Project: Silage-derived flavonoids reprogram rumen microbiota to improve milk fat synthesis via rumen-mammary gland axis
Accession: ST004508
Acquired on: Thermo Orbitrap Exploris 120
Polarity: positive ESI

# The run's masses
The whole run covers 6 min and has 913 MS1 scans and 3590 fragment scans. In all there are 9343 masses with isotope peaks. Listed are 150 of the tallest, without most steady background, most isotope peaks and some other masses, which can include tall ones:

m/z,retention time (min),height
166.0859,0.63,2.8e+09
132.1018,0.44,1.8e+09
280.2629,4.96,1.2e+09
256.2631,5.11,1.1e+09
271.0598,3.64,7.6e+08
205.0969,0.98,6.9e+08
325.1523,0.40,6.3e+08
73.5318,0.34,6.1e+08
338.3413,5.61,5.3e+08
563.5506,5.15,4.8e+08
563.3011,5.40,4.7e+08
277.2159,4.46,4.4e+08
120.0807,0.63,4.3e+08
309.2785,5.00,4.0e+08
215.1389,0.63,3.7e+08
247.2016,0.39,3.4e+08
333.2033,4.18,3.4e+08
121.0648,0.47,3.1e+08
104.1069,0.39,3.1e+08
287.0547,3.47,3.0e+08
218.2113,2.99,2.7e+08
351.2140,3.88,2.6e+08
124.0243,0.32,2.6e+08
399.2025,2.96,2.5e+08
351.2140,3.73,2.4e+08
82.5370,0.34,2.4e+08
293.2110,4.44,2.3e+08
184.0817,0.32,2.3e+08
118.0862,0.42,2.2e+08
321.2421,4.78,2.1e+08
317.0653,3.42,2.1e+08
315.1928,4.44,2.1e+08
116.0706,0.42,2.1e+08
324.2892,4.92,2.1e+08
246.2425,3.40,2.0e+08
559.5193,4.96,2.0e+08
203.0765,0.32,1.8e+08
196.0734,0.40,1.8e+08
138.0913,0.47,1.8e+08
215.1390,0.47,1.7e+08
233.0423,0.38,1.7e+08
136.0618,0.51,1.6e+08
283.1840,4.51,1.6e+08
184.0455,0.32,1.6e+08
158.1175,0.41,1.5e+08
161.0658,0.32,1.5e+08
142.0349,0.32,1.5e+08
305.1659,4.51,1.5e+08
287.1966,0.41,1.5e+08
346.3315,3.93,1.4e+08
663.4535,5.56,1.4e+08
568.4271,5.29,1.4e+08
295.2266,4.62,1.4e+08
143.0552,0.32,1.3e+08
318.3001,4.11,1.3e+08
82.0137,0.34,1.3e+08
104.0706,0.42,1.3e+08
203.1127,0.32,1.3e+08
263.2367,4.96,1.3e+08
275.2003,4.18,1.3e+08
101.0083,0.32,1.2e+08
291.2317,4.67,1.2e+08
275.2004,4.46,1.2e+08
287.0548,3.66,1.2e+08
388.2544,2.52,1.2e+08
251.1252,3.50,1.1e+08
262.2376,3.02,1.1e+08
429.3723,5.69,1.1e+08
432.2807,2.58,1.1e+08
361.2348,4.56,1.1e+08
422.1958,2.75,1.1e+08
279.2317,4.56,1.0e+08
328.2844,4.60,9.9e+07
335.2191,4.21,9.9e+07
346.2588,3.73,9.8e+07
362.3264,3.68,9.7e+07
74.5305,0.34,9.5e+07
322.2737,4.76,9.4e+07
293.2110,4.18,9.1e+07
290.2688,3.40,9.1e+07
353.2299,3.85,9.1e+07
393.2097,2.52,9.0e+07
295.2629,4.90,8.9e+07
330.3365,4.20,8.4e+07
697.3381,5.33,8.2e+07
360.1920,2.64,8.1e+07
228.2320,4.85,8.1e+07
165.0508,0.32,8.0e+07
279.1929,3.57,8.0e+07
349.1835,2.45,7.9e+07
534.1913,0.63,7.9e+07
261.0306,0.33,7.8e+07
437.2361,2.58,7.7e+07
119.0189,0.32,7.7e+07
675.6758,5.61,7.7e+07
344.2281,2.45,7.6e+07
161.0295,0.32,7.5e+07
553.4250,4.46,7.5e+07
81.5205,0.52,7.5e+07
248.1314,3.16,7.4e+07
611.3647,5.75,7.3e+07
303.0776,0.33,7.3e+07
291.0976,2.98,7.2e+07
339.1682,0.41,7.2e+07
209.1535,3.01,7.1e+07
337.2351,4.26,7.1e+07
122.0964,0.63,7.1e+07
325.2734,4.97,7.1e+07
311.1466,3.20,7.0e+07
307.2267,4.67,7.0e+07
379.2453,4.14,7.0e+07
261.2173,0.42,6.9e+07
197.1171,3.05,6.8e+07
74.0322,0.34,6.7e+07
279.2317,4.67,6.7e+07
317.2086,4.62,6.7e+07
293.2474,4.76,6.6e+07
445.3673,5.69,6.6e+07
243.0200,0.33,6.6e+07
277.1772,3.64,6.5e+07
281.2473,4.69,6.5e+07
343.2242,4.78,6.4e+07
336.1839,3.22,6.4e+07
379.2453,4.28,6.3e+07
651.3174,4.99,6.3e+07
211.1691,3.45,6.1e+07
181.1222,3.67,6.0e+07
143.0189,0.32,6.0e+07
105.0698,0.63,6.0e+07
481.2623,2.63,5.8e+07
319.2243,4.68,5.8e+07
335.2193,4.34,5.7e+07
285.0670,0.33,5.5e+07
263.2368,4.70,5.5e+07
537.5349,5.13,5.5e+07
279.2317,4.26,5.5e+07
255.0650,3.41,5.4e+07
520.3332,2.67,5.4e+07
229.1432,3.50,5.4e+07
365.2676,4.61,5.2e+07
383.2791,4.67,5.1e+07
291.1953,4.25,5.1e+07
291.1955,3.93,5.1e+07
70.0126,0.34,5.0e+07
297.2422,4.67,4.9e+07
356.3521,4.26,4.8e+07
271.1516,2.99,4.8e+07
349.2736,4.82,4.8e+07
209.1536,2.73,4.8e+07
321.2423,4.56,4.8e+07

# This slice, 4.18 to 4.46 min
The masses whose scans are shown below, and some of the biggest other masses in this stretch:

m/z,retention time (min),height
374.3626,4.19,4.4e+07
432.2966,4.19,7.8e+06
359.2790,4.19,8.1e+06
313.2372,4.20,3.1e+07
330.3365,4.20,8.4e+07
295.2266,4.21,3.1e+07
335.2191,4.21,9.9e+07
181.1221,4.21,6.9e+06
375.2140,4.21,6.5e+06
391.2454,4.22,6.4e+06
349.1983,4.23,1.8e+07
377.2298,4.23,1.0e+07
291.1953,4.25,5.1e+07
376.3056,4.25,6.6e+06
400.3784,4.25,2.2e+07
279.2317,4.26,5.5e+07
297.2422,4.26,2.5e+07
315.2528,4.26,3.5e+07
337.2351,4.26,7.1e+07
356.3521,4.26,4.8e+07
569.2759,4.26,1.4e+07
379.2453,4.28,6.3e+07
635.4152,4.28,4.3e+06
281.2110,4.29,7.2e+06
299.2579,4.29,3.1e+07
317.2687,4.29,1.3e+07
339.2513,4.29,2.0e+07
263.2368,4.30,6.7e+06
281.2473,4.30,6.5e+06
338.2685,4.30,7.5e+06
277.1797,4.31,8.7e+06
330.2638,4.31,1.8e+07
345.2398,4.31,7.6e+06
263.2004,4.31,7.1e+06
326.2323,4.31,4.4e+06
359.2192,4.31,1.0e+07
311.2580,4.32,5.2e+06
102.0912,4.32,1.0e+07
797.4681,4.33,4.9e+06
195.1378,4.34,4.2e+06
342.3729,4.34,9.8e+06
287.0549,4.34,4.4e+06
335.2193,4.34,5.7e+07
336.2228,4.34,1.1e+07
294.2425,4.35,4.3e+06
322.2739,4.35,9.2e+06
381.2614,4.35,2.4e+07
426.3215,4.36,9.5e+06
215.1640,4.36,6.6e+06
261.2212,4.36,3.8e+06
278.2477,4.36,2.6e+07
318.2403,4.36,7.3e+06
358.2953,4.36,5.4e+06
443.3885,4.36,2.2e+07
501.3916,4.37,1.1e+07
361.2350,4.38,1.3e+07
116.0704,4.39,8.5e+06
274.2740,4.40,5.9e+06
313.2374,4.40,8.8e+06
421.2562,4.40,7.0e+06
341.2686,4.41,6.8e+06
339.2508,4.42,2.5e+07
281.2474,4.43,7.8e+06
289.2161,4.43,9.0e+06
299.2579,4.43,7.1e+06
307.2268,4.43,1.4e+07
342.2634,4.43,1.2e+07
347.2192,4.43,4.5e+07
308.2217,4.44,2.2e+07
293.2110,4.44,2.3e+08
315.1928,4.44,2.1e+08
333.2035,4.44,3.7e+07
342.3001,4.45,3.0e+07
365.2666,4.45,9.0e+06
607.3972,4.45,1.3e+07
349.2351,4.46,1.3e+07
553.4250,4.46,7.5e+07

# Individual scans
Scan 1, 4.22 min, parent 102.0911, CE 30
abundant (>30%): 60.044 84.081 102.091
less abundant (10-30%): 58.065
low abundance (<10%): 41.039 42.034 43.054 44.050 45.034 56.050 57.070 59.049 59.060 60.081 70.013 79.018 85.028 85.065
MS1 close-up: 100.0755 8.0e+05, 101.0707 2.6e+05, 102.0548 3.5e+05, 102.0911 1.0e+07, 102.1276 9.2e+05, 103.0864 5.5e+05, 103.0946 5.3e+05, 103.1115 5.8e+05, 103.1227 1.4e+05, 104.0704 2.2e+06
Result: Ion formula C5H12NO+; adduct and structure open. Estimated probability 0.98.
Peaks: m/z 102.091 precursor | m/z 85.065 C5H9O+ (NH3 lost) | m/z 84.081 C5H10N+ (H2O lost) | m/z 60.081 C3H10N+ (C2H2O lost) | m/z 60.044 C2H6NO+ (C3H6 lost) | m/z 58.065 C3H8N+ (C2H4O lost) | m/z 57.070 C4H9+ (CH3NO lost) | m/z 56.050 C3H6N+ (C2H6O lost) | m/z 44.050 C2H6N+ (C3H6O lost) | m/z 43.054 C3H7+ (C2H5NO lost) | m/z 42.034 C2H4N+ (C3H8O lost) | m/z 41.039 C3H5+ (C2H7NO lost)

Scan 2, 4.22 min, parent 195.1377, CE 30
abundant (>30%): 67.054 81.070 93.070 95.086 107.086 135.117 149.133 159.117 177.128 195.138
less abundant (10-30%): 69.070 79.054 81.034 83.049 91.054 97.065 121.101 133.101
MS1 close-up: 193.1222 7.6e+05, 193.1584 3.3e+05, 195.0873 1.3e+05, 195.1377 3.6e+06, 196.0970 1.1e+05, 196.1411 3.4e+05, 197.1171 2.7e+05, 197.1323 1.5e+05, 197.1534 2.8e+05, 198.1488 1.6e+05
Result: Ion formula C12H19O2+; adduct and structure open. May be an in-source fragment. Estimated probability 1.00.
Peaks: m/z 195.138 precursor | m/z 177.128 C12H17O+ (H2O lost) | m/z 159.117 C12H15+ (2 H2O lost) | m/z 149.133 C11H17+ (CH2O2 lost) | m/z 135.117 C10H15+ (C2H4O2 lost) | m/z 133.101 C10H13+ (C2H6O2 lost) | m/z 121.101 C9H13+ (C3H6O2 lost) | m/z 107.086 C8H11+ (C4H8O2 lost) | m/z 97.065 C6H9O+ (C6H10O lost) | m/z 95.086 C7H11+ | m/z 93.070 C7H9+ | m/z 91.054 C7H7+ | m/z 83.049 C5H7O+ | m/z 81.070 C6H9+ | m/z 81.034 C5H5O+ | m/z 79.054 C6H7+ | m/z 69.070 C5H9+ | m/z 67.054 C5H7+

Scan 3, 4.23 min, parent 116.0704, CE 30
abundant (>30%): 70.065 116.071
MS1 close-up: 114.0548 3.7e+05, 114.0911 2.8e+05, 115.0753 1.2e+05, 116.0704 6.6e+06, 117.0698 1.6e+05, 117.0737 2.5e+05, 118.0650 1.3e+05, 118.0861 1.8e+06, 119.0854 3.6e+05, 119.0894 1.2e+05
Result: C5H9NO2, seen as [M+H]+; assigned to Proline, O=C(O)C1CCCN1. Estimated probability 0.92.
Peaks: m/z 116.071 precursor | m/z 70.065 C4H8N+ pyrrolinium (proline/pyrrolidine immonium)
Candidates for C5H9NO2 [M+H]+, with the chance of each: Proline, O=C(O)C1CCCN1: 0.92 | other: 0.08

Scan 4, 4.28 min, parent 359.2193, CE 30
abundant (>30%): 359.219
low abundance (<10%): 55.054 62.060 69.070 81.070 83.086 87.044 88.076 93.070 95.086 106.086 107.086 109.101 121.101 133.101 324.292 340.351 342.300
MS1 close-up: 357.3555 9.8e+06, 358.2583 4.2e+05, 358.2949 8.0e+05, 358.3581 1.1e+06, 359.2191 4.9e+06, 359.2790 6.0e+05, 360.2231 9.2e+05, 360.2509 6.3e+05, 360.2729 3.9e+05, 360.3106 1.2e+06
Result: Ion formula probably C20H32NaO4+. A better scan would help confirm this. Estimated probability 0.74.
Peaks: m/z 359.219 precursor | m/z 133.101 C10H13+ | m/z 121.101 C9H13+ | m/z 109.101 C8H13+ | m/z 107.086 C8H11+ | m/z 95.086 C7H11+ | m/z 93.070 C7H9+ | m/z 87.044 C4H7O2+ | m/z 83.086 C6H11+ | m/z 81.070 C6H9+ | m/z 69.070 C5H9+ | m/z 55.054 C4H7+

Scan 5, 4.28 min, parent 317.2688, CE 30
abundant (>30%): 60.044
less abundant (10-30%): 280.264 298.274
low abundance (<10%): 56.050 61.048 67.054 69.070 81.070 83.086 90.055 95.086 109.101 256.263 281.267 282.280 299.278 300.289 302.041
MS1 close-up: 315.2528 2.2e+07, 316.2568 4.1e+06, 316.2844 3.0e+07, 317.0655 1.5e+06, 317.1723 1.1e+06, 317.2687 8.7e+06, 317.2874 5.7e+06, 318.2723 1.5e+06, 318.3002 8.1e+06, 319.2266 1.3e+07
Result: Ion formula C18H37O4+; adduct and structure open. Another ion of the same compound would help confirm this. Some main peaks are unassigned, so the spectrum may be mixed. The spectrum may be mixed.

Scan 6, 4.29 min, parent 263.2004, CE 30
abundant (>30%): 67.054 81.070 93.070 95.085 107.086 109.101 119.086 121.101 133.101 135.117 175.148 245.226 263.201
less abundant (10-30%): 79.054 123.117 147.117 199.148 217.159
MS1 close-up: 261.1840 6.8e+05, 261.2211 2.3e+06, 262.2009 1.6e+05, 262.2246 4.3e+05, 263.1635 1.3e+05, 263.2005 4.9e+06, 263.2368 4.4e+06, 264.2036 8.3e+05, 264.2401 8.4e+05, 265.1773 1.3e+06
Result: Ion formula C17H27O2+; adduct and structure open. Estimated probability 1.00.
Peaks: m/z 263.201 precursor | m/z 217.159 C15H21O+ (C2H6O lost) | m/z 199.148 C15H19+ | m/z 175.148 C13H19+ (C4H8O2 lost) | m/z 147.117 C11H15+ | m/z 135.117 C10H15+ | m/z 133.101 C10H13+ | m/z 123.117 C9H15+ | m/z 121.101 C9H13+ | m/z 119.086 C9H11+ | m/z 109.101 C8H13+ | m/z 107.086 C8H11+ | m/z 95.085 C7H11+ | m/z 93.070 C7H9+ | m/z 81.070 C6H9+ | m/z 79.054 C6H7+ | m/z 67.054 C5H7+

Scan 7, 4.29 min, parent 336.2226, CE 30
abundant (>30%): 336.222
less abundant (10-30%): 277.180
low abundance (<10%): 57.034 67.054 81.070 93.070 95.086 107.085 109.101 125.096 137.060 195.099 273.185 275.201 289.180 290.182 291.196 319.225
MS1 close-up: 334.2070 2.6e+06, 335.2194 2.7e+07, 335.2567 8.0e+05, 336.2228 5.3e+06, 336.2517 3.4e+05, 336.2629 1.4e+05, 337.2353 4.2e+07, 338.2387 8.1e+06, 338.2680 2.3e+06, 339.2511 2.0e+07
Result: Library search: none. No formula scored well. Small ions: 125.096 C8H13O+, 109.101 C8H13+, 107.085 C8H11+, 95.086 C7H11+, 93.070 C7H9+, 81.070 C6H9+, 67.054 C5H7+, 57.034 C3H5O+.

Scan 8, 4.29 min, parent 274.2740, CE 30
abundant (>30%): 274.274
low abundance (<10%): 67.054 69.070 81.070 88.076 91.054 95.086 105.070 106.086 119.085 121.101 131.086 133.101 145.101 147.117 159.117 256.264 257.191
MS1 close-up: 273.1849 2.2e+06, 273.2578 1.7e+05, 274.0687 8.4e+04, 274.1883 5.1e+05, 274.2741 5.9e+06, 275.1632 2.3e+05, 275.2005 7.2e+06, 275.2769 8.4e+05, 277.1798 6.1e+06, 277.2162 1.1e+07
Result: Ion formula C16H36NO2+; adduct and structure open.

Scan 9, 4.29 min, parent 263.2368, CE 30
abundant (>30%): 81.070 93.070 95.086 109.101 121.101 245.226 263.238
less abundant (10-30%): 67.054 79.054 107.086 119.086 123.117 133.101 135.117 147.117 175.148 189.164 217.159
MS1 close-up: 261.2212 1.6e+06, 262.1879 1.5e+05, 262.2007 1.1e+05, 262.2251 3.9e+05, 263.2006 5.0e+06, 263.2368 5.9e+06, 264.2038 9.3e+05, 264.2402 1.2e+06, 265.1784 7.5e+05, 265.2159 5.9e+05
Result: Ion formula C18H31O+; adduct and structure open. Estimated probability 1.00.
Peaks: m/z 263.238 precursor | m/z 245.226 C18H29+ (H2O lost) | m/z 189.164 C14H21+ (C4H10O lost) | m/z 175.148 C13H19+ (C5H12O lost) | m/z 147.117 C11H15+ | m/z 135.117 C10H15+ | m/z 133.101 C10H13+ | m/z 123.117 C9H15+ | m/z 121.101 C9H13+ | m/z 119.086 C9H11+ | m/z 109.101 C8H13+ | m/z 107.086 C8H11+ | m/z 95.086 C7H11+ | m/z 93.070 C7H9+ | m/z 81.070 C6H9+ | m/z 79.054 C6H7+ | m/z 67.054 C5H7+

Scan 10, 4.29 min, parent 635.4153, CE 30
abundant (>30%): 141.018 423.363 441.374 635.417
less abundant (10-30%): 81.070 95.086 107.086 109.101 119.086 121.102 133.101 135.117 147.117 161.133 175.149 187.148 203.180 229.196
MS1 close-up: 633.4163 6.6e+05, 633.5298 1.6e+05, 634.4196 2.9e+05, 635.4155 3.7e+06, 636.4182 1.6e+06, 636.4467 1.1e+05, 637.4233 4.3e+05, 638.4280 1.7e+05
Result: C36H59O9+; most likely C36H58O9 as [M+H]+. No structure assigned. Estimated probability 0.87.
Peaks: m/z 635.417 precursor | m/z 441.374 C30H49O2+ | m/z 423.363 C30H47O+ | m/z 229.196 C17H25+ | m/z 203.180 C15H23+ | m/z 187.148 C14H19+ | m/z 175.149 C13H19+ | m/z 161.133 C12H17+ | m/z 147.117 C11H15+ | m/z 141.018 C6H5O4+ | m/z 135.117 C10H15+ | m/z 133.101 C10H13+ | m/z 121.102 C9H13+ | m/z 119.086 C9H11+ | m/z 109.101 C8H13+ | m/z 107.086 C8H11+ | m/z 95.086 C7H11+ | m/z 81.070 C6H9+
Candidates for C36H58O9 [M+H]+, with the chance of each: soyasapogenol B 3-O-beta-glucuronide, CC1(C)CC(O)C2(C)CCC3(C)C(=CCC4C5(C)CCC(OC6OC(C(=O)O)C(O)C(O)C6O)C(C)(CO)C5CCC43C)C2C1: 0.17 | other: 0.83

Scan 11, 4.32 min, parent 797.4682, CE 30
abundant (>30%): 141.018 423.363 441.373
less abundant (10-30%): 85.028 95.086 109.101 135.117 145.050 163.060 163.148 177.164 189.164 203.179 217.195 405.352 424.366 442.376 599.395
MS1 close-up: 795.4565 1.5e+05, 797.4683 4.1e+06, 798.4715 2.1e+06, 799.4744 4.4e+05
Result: [M+H]+ of C42H68O14; a weak lead is Soyasaponin III, CC1(C)CC(O)C2(C)CCC3(C)C(=CCC4C5(C)CCC(OC6OC(C(=O)O)C(O)C(O)C6OC6OC(CO)C(O)C(O)C6O)C(C)(CO)C5CCC43C)C2C1 or something close to it. Estimated probability 0.52.
Peaks: m/z 599.395 C36H55O7+ | m/z 441.373 C30H49O2+ | m/z 423.363 C30H47O+ | m/z 405.352 C30H45+ | m/z 217.195 C16H25+ | m/z 203.179 C15H23+ | m/z 189.164 C14H21+ | m/z 177.164 C13H21+ | m/z 163.148 C12H19+ | m/z 163.060 C6H11O5+ | m/z 145.050 C6H9O4+ | m/z 141.018 C6H5O4+ | m/z 135.117 C10H15+ | m/z 109.101 C8H13+ | m/z 95.086 C7H11+ | m/z 85.028 C4H5O2+
Candidates for C42H68O14 [M+H]+, with the chance of each: Soyasaponin III, CC1(C)CC(O)C2(C)CCC3(C)C(=CCC4C5(C)CCC(OC6OC(C(=O)O)C(O)C(O)C6OC6OC(CO)C(O)C(O)C6O)C(C)(CO)C5CCC43C)C2C1: 0.29 | other: 0.71

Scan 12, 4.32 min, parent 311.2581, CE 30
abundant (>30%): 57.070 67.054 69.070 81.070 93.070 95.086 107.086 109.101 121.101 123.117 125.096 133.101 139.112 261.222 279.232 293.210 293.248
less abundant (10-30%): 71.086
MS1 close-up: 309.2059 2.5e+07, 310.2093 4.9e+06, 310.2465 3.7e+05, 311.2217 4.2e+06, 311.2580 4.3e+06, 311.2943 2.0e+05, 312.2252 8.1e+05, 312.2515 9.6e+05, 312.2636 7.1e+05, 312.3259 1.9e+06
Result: Ion formula C19H35O3+; adduct and structure open. Estimated probability 1.00.
Peaks: m/z 293.248 C19H33O2+ (H2O lost) | m/z 279.232 C18H31O2+ (CH4O lost) | m/z 261.222 C18H29O+ | m/z 139.112 C9H15O+ | m/z 133.101 C10H13+ | m/z 125.096 C8H13O+ | m/z 123.117 C9H15+ | m/z 121.101 C9H13+ | m/z 109.101 C8H13+ | m/z 107.086 C8H11+ | m/z 95.086 C7H11+ | m/z 93.070 C7H9+ | m/z 81.070 C6H9+ | m/z 71.086 C5H11+ | m/z 69.070 C5H9+ | m/z 67.054 C5H7+ | m/z 57.070 C4H9+

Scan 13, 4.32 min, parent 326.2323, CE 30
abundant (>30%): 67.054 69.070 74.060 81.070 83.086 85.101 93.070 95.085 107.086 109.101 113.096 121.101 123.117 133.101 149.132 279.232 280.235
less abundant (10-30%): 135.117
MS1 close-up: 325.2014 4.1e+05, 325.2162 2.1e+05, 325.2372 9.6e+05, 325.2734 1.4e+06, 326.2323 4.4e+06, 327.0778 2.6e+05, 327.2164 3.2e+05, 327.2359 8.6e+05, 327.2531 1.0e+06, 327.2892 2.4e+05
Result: Ion formula C18H32NO4+; adduct and structure open. Estimated probability 0.98.
Peaks: m/z 149.132 C11H17+ | m/z 135.117 C10H15+ | m/z 133.101 C10H13+ | m/z 123.117 C9H15+ | m/z 121.101 C9H13+ | m/z 113.096 C7H13O+ | m/z 109.101 C8H13+ | m/z 107.086 C8H11+ | m/z 95.085 C7H11+ | m/z 93.070 C7H9+ | m/z 85.101 C6H13+ | m/z 83.086 C6H11+ | m/z 81.070 C6H9+ | m/z 74.060 C3H8NO+ | m/z 69.070 C5H9+ | m/z 67.054 C5H7+

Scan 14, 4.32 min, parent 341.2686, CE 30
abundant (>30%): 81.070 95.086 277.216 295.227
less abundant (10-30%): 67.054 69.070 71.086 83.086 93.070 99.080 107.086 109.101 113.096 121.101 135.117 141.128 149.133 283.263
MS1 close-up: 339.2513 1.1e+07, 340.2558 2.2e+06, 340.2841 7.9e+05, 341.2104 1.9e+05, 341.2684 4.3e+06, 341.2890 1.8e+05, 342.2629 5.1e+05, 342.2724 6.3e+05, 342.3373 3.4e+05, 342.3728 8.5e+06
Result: C20H37O4+; most likely C20H36O4 as [M+H]+. No structure assigned. Estimated probability 0.84.
Peaks: m/z 295.227 C18H31O3+ (C2H6O lost) | m/z 283.263 C18H35O2+ (C2H2O2 lost) | m/z 277.216 C18H29O2+ | m/z 149.133 C11H17+ | m/z 141.128 C9H17O+ | m/z 135.117 C10H15+ | m/z 121.101 C9H13+ | m/z 113.096 C7H13O+ | m/z 109.101 C8H13+ | m/z 107.086 C8H11+ | m/z 99.080 C6H11O+ | m/z 95.086 C7H11+ | m/z 93.070 C7H9+ | m/z 83.086 C6H11+ | m/z 81.070 C6H9+ | m/z 71.086 C5H11+ | m/z 69.070 C5H9+ | m/z 67.054 C5H7+

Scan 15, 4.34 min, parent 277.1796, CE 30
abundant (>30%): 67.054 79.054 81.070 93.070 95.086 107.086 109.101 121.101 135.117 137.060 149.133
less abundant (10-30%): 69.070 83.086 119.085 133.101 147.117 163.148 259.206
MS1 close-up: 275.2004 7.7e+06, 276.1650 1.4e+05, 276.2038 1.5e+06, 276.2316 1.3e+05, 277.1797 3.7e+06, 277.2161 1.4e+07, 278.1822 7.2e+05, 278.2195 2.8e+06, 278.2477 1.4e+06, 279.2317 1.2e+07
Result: Ion formula C17H25O3+; adduct and structure open. Estimated probability 1.00.
Peaks: m/z 163.148 C12H19+ | m/z 149.133 C11H17+ | m/z 147.117 C11H15+ | m/z 137.060 C8H9O2+ | m/z 135.117 C10H15+ | m/z 133.101 C10H13+ | m/z 121.101 C9H13+ | m/z 119.085 C9H11+ | m/z 109.101 C8H13+ | m/z 107.086 C8H11+ | m/z 95.086 C7H11+ | m/z 93.070 C7H9+ | m/z 83.086 C6H11+ | m/z 81.070 C6H9+ | m/z 79.054 C6H7+ | m/z 69.070 C5H9+ | m/z 67.054 C5H7+
Candidates for C17H24O3 [M+H]+, with the chance of each: shogaol, CCCCCC=CC(=O)CCc1ccc(O)c(OC)c1: 0.15 | other: 0.85

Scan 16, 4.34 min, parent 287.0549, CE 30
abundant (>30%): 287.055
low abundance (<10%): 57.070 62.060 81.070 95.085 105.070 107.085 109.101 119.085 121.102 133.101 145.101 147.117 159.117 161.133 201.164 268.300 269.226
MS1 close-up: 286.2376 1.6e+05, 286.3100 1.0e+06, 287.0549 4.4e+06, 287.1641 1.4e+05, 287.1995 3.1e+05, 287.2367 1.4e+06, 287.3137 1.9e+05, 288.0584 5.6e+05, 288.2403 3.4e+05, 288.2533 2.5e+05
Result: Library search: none. No formula scored well. Small ions: 81.070 C6H9+, 62.060 C2H8NO+, 57.070 C4H9+.

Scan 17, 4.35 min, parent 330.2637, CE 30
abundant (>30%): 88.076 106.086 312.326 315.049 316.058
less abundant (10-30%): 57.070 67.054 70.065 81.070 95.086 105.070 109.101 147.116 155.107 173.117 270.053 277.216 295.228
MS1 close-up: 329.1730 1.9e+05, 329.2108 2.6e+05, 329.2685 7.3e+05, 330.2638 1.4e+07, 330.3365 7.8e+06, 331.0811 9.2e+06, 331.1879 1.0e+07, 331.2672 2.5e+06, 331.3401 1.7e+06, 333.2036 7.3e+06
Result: Ion formula probably C18H36NO4+. Estimated probability 0.70.
Peaks: m/z 295.228 C18H31O3+ (H2O + NH3 lost) | m/z 277.216 C18H29O2+ (2 H2O + NH3 lost) | m/z 173.117 C9H17O3+ | m/z 155.107 C9H15O2+ | m/z 109.101 C8H13+ | m/z 105.070 C8H9+ | m/z 95.086 C7H11+ | m/z 81.070 C6H9+ | m/z 67.054 C5H7+ | m/z 57.070 C4H9+

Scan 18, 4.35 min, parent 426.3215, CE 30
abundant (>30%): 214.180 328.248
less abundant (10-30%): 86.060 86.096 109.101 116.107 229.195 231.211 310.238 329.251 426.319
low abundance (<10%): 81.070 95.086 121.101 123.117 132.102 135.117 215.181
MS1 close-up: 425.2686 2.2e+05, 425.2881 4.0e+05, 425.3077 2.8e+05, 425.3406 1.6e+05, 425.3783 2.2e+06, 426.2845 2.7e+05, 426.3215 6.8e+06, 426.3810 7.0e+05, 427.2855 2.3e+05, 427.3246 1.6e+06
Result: Ion formula probably C24H44NO5+. Estimated probability 0.70.
Peaks: m/z 426.319 precursor | m/z 328.248 C18H34NO4+ (C6H10O lost) | m/z 310.238 C18H32NO3+ | m/z 231.211 C17H27+ | m/z 229.195 C17H25+ | m/z 214.180 C12H24NO2+ | m/z 135.117 C10H15+ | m/z 132.102 C6H14NO2+ | m/z 123.117 C9H15+ | m/z 121.101 C9H13+ | m/z 116.107 C6H14NO+ | m/z 109.101 C8H13+ | m/z 95.086 C7H11+ | m/z 86.096 C5H12N+ | m/z 86.060 C4H8NO+ | m/z 81.070 C6H9+

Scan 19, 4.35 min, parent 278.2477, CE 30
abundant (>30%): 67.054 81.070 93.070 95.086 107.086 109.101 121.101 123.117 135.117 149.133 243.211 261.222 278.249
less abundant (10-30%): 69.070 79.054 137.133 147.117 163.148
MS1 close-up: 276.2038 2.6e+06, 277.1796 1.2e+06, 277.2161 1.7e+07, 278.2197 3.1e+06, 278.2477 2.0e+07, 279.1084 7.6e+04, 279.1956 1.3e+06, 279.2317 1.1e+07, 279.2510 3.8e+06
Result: Ion formula C18H32NO+; adduct and structure open. Estimated probability 0.96.
Peaks: m/z 278.249 precursor | m/z 261.222 C18H29O+ (NH3 lost) | m/z 243.211 C18H27+ (H2O + NH3 lost) | m/z 163.148 C12H19+ | m/z 149.133 C11H17+ | m/z 147.117 C11H15+ | m/z 137.133 C10H17+ | m/z 135.117 C10H15+ | m/z 123.117 C9H15+ | m/z 121.101 C9H13+ | m/z 109.101 C8H13+ | m/z 107.086 C8H11+ | m/z 95.086 C7H11+ | m/z 93.070 C7H9+ | m/z 81.070 C6H9+ | m/z 79.054 C6H7+ | m/z 69.070 C5H9+ | m/z 67.054 C5H7+

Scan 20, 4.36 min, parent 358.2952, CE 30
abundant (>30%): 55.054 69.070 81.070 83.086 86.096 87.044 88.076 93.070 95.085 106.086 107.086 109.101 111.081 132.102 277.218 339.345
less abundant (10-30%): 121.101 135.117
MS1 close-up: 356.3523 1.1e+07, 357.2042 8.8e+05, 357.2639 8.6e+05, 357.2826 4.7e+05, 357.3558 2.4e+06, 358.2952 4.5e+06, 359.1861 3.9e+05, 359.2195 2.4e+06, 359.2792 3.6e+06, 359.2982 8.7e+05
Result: Ion formula probably C20H40NO4+. Estimated probability 0.70.
Peaks: m/z 135.117 C10H15+ | m/z 121.101 C9H13+ | m/z 111.081 C7H11O+ | m/z 109.101 C8H13+ | m/z 107.086 C8H11+ | m/z 95.085 C7H11+ | m/z 93.070 C7H9+ | m/z 87.044 C4H7O2+ | m/z 83.086 C6H11+ | m/z 81.070 C6H9+ | m/z 69.070 C5H9+ | m/z 55.054 C4H7+

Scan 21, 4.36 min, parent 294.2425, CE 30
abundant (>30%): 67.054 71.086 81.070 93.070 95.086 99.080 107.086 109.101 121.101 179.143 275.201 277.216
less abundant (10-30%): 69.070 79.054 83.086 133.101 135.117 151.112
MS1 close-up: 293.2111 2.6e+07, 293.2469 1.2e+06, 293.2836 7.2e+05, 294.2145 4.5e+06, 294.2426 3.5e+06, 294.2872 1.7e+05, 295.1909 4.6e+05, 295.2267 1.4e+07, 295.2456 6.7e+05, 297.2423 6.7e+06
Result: Ion formula C18H32NO2+; adduct and structure open. May be an in-source fragment. Estimated probability 1.00.
Peaks: m/z 277.216 C18H29O2+ (NH3 lost) | m/z 179.143 C12H19O+ | m/z 151.112 C10H15O+ | m/z 135.117 C10H15+ | m/z 133.101 C10H13+ | m/z 121.101 C9H13+ | m/z 109.101 C8H13+ | m/z 107.086 C8H11+ | m/z 99.080 C6H11O+ | m/z 95.086 C7H11+ | m/z 93.070 C7H9+ | m/z 83.086 C6H11+ | m/z 81.070 C6H9+ | m/z 79.054 C6H7+ | m/z 71.086 C5H11+ | m/z 69.070 C5H9+ | m/z 67.054 C5H7+

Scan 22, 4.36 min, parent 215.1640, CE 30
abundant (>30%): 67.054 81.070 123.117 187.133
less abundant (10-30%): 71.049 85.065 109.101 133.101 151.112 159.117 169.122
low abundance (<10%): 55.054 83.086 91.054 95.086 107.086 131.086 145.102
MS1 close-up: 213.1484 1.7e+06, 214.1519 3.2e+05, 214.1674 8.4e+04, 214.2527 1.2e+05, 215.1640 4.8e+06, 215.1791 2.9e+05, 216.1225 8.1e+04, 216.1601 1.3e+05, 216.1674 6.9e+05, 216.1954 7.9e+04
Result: Ion formula C12H23O3+; adduct and structure open. Estimated probability 1.00.
Peaks: m/z 187.133 C10H19O3+ (C2H4 lost) | m/z 169.122 C10H17O2+ (C2H6O lost) | m/z 151.112 C10H15O+ | m/z 145.102 C11H13+ | m/z 133.101 C10H13+ | m/z 131.086 C10H11+ | m/z 123.117 C9H15+ (C3H8O3 lost) | m/z 109.101 C8H13+ | m/z 107.086 C8H11+ | m/z 95.086 C7H11+ | m/z 91.054 C7H7+ | m/z 85.065 C5H9O+ | m/z 83.086 C6H11+ | m/z 81.070 C6H9+ | m/z 71.049 C4H7O+ | m/z 67.054 C5H7+ | m/z 55.054 C4H7+

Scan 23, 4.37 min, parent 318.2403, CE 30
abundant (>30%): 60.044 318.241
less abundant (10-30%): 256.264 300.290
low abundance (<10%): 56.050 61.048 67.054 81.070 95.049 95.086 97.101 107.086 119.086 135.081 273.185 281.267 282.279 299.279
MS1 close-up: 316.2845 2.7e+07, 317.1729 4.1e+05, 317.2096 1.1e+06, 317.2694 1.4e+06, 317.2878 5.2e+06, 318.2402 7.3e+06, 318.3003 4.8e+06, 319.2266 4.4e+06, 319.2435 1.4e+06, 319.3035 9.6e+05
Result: Ion formula C18H33NNaO2+; adduct and structure open. Another ion of the same compound would help confirm this. Estimated probability 0.98.
Peaks: m/z 318.241 precursor | m/z 135.081 C9H11O+ | m/z 97.101 C7H13+ | m/z 95.086 C7H11+ | m/z 95.049 C6H7O+ | m/z 81.070 C6H9+ | m/z 67.054 C5H7+ | m/z 60.044 C2H6NO+

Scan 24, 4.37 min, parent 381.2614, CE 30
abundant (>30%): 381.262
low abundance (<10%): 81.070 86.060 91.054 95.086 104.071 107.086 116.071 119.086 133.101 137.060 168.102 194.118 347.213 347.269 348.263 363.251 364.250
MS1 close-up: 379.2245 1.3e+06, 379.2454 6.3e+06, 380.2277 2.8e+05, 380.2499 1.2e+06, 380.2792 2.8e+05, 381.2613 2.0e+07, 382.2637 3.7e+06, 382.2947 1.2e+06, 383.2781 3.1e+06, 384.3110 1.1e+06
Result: C20H38NaO5+; most likely C20H38O5 as [M+Na]+. No structure assigned. Another ion of the same compound would help confirm this. Estimated probability 0.88.
Peaks: m/z 381.262 precursor | m/z 363.251 C20H36NaO4+ (H2O lost) | m/z 137.060 C8H9O2+ | m/z 133.101 C10H13+ | m/z 119.086 C9H11+ | m/z 107.086 C8H11+ | m/z 95.086 C7H11+ | m/z 91.054 C7H7+ | m/z 81.070 C6H9+

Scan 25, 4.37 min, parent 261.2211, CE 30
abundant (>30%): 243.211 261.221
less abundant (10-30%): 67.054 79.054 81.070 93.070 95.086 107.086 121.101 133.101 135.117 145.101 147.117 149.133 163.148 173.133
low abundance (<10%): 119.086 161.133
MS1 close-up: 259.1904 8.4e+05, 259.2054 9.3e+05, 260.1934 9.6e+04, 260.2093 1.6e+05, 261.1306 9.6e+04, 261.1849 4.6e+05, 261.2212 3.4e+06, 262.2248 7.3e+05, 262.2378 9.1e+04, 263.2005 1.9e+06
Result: Ion formula C18H29O+; adduct and structure open. Estimated probability 1.00.
Peaks: m/z 261.221 precursor | m/z 243.211 C18H27+ (H2O lost) | m/z 173.133 C13H17+ (C5H12O lost) | m/z 163.148 C12H19+ (C6H10O lost) | m/z 161.133 C12H17+ | m/z 149.133 C11H17+ | m/z 147.117 C11H15+ | m/z 145.101 C11H13+ | m/z 135.117 C10H15+ | m/z 133.101 C10H13+ | m/z 121.101 C9H13+ | m/z 119.086 C9H11+ | m/z 107.086 C8H11+ | m/z 95.086 C7H11+ | m/z 93.070 C7H9+ | m/z 81.070 C6H9+ | m/z 79.054 C6H7+ | m/z 67.054 C5H7+

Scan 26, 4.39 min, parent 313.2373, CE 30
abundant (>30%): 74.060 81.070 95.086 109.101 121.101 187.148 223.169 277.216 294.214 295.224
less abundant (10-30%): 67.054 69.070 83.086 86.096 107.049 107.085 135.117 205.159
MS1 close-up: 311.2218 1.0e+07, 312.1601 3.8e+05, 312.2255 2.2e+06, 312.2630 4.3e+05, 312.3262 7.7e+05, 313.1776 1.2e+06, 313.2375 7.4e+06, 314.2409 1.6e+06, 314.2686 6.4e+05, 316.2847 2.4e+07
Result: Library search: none. No formula scored well. Mass differences fit 2 H2O to 277.216. Small ions: 135.117 C10H15+, 121.101 C9H13+, 109.101 C8H13+, 107.085 C8H11+, 107.049 C7H7O+, 95.086 C7H11+, 86.096 C5H12N+, 83.086 C6H11+, 81.070 C6H9+, 74.060 C3H8NO+, 69.070 C5H9+, 67.054 C5H7+. Possible markers: 86.096 (leucine or isoleucine immonium).

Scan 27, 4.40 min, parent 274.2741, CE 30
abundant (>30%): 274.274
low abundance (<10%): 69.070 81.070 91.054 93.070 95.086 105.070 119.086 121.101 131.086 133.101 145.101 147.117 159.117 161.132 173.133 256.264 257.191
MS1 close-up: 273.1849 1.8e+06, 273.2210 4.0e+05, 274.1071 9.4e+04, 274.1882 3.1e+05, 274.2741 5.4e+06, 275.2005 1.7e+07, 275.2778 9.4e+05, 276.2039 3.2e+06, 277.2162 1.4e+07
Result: Ion formula C16H36NO2+; adduct and structure open.

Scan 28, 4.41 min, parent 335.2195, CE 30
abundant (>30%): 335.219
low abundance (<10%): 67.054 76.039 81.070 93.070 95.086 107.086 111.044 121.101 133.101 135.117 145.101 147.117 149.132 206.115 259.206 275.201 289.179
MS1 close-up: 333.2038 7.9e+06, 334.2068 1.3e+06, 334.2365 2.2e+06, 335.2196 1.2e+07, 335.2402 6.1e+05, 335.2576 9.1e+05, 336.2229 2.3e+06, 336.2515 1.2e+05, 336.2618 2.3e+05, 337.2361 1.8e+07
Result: C18H32NaO4+; most likely C18H32O4 as [M+Na]+. No structure assigned. Another ion of the same compound would help confirm this. Estimated probability 0.71.
Peaks: m/z 335.219 precursor | m/z 275.201 C18H27O2+ | m/z 259.206 C18H27O+ | m/z 149.132 C11H17+ | m/z 147.117 C11H15+ | m/z 145.101 C11H13+ | m/z 135.117 C10H15+ | m/z 133.101 C10H13+ | m/z 121.101 C9H13+ | m/z 111.044 C6H7O2+ | m/z 107.086 C8H11+ | m/z 95.086 C7H11+ | m/z 93.070 C7H9+ | m/z 81.070 C6H9+ | m/z 67.054 C5H7+

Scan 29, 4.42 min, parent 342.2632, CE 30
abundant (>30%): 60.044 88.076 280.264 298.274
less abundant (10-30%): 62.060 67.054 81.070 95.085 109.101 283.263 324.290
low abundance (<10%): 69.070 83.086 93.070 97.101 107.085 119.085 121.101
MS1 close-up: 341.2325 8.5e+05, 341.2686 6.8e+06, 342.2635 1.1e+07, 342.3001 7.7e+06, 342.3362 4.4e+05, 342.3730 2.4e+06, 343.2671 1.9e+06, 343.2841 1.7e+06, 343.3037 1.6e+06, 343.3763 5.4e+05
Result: Ion formula probably C19H36NO4+. Estimated probability 0.68. The spectrum may be mixed.
Peaks: m/z 298.274 C18H36NO2+ (CO2 lost) | m/z 283.263 C18H35O2+ (CHNO2 lost) | m/z 280.264 C18H34NO+ (CH2O3 lost) | m/z 121.101 C9H13+ | m/z 119.085 C9H11+ | m/z 109.101 C8H13+ | m/z 107.085 C8H11+ | m/z 97.101 C7H13+ | m/z 95.085 C7H11+ | m/z 93.070 C7H9+ | m/z 83.086 C6H11+ | m/z 81.070 C6H9+ | m/z 69.070 C5H9+ | m/z 67.054 C5H7+

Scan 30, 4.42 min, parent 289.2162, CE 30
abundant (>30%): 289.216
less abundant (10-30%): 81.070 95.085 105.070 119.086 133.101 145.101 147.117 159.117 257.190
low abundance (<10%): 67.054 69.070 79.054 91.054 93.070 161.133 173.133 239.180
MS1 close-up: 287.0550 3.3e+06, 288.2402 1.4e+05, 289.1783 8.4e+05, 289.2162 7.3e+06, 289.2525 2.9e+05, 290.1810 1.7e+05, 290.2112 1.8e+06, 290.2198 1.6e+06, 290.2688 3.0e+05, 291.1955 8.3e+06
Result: Ion formula C19H29O2+; adduct and structure open. Estimated probability 1.00.
Peaks: m/z 289.216 precursor | m/z 257.190 C18H25O+ (CH4O lost) | m/z 239.180 C18H23+ | m/z 173.133 C13H17+ | m/z 161.133 C12H17+ | m/z 159.117 C12H15+ | m/z 147.117 C11H15+ | m/z 145.101 C11H13+ | m/z 133.101 C10H13+ | m/z 119.086 C9H11+ | m/z 105.070 C8H9+ | m/z 95.085 C7H11+ | m/z 93.070 C7H9+ | m/z 91.054 C7H7+ | m/z 81.070 C6H9+ | m/z 79.054 C6H7+ | m/z 69.070 C5H9+ | m/z 67.054 C5H7+

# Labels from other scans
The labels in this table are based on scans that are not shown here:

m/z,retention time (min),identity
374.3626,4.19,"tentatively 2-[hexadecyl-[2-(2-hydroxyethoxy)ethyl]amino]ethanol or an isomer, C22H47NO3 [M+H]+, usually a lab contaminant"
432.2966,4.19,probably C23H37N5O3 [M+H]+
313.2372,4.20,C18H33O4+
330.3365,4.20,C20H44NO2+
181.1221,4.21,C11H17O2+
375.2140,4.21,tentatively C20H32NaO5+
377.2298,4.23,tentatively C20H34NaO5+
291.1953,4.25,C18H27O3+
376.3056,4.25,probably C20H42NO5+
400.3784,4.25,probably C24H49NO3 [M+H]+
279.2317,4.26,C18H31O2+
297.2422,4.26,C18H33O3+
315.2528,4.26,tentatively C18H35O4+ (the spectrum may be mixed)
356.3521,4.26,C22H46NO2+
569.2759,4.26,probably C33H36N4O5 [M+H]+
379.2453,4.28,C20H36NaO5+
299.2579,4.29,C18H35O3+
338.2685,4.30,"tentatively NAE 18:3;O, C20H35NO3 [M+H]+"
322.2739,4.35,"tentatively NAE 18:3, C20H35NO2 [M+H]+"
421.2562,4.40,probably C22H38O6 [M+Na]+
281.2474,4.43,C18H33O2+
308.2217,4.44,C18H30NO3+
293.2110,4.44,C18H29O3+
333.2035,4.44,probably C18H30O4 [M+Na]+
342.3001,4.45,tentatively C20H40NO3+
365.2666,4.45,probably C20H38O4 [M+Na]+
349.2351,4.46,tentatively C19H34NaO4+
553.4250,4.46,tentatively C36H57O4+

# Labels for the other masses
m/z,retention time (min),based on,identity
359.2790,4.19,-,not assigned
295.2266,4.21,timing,probably [M+H-H2O]+ of the molecule that gives 313.2372 (C18H32O4)
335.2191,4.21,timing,probably [M+Na]+ of the molecule that gives 313.2372 (C18H32O4)
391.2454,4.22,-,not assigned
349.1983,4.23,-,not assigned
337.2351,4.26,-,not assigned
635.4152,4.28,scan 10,probably C36H58O9 [M+H]+
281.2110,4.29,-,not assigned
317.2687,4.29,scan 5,probably C18H37O4+ (the spectrum may be mixed)
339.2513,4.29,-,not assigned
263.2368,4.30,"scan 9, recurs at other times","C18H31O+ (perhaps background, or a peak's tail)"
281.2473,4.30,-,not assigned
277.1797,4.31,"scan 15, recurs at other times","C17H25O3+ (perhaps background, or a peak's tail)"
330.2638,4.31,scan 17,tentatively C18H36NO4+
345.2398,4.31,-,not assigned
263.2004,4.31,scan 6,C17H27O2+
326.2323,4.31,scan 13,C18H32NO4+
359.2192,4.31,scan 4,tentatively C20H32NaO4+
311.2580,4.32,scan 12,C19H35O3+
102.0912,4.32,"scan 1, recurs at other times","C5H12NO+ (perhaps background, or a peak's tail)"
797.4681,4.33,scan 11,"tentatively Soyasaponin III or an isomer, C42H68O14 [M+H]+"
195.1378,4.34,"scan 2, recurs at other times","C12H19O2+ (perhaps background, or a peak's tail)"
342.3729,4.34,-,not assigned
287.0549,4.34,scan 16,not assigned
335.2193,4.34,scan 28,probably C18H32O4 [M+Na]+
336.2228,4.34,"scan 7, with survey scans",probably an isotope peak of 335.2193
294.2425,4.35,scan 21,C18H32NO2+
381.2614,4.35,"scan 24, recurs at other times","probably C20H38O5 [M+Na]+ (perhaps background, or a peak's tail)"
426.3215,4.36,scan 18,tentatively C24H44NO5+
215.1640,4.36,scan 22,C12H23O3+
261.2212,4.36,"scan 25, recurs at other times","C18H29O+ (perhaps background, or a peak's tail)"
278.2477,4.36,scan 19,C18H32NO+
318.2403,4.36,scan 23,probably C18H33NNaO2+
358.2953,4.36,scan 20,tentatively C20H40NO4+
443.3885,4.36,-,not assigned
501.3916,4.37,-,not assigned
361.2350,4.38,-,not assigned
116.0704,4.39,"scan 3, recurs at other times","Proline, C5H9NO2 [M+H]+ (perhaps background, or a peak's tail)"
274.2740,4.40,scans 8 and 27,probably C16H36NO2+
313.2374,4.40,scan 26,not assigned
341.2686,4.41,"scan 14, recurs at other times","probably C20H36O4 [M+H]+ (perhaps background, or a peak's tail)"
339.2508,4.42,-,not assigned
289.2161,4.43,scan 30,C19H29O2+
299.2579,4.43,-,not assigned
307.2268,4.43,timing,probably [M+H-H2O]+ of the molecule that gives 342.2634 (tentatively C19H32O4)
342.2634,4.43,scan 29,"tentatively C19H36NO4+ (the spectrum may be mixed), which with 347.2192 and 307.2268 fits [M+NH4]+ of C19H32O4"
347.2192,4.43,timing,probably [M+Na]+ of the molecule that gives 342.2634 (tentatively C19H32O4)
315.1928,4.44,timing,probably [M+Na]+ of the molecule that gives 293.2110 (C18H28O3)
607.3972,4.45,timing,probably [2M+Na]+ of the molecule that gives 293.2110 (C18H28O3)

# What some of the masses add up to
- At 4.20 min, 3 masses probably come from one molecule, C18H32O4: 313.2372 [M+H]+, 335.2191 [M+Na]+ and 295.2266 [M+H-H2O]+.
- At 4.43 min, 3 masses probably come from one molecule, C19H32O4: 342.2634 [M+NH4]+, 347.2192 [M+Na]+ and 307.2268 [M+H-H2O]+.
- At 4.44 min, 3 masses probably come from one molecule, C18H28O3: 293.2110 [M+H]+, 315.1928 [M+Na]+ and 607.3972 [2M+Na]+.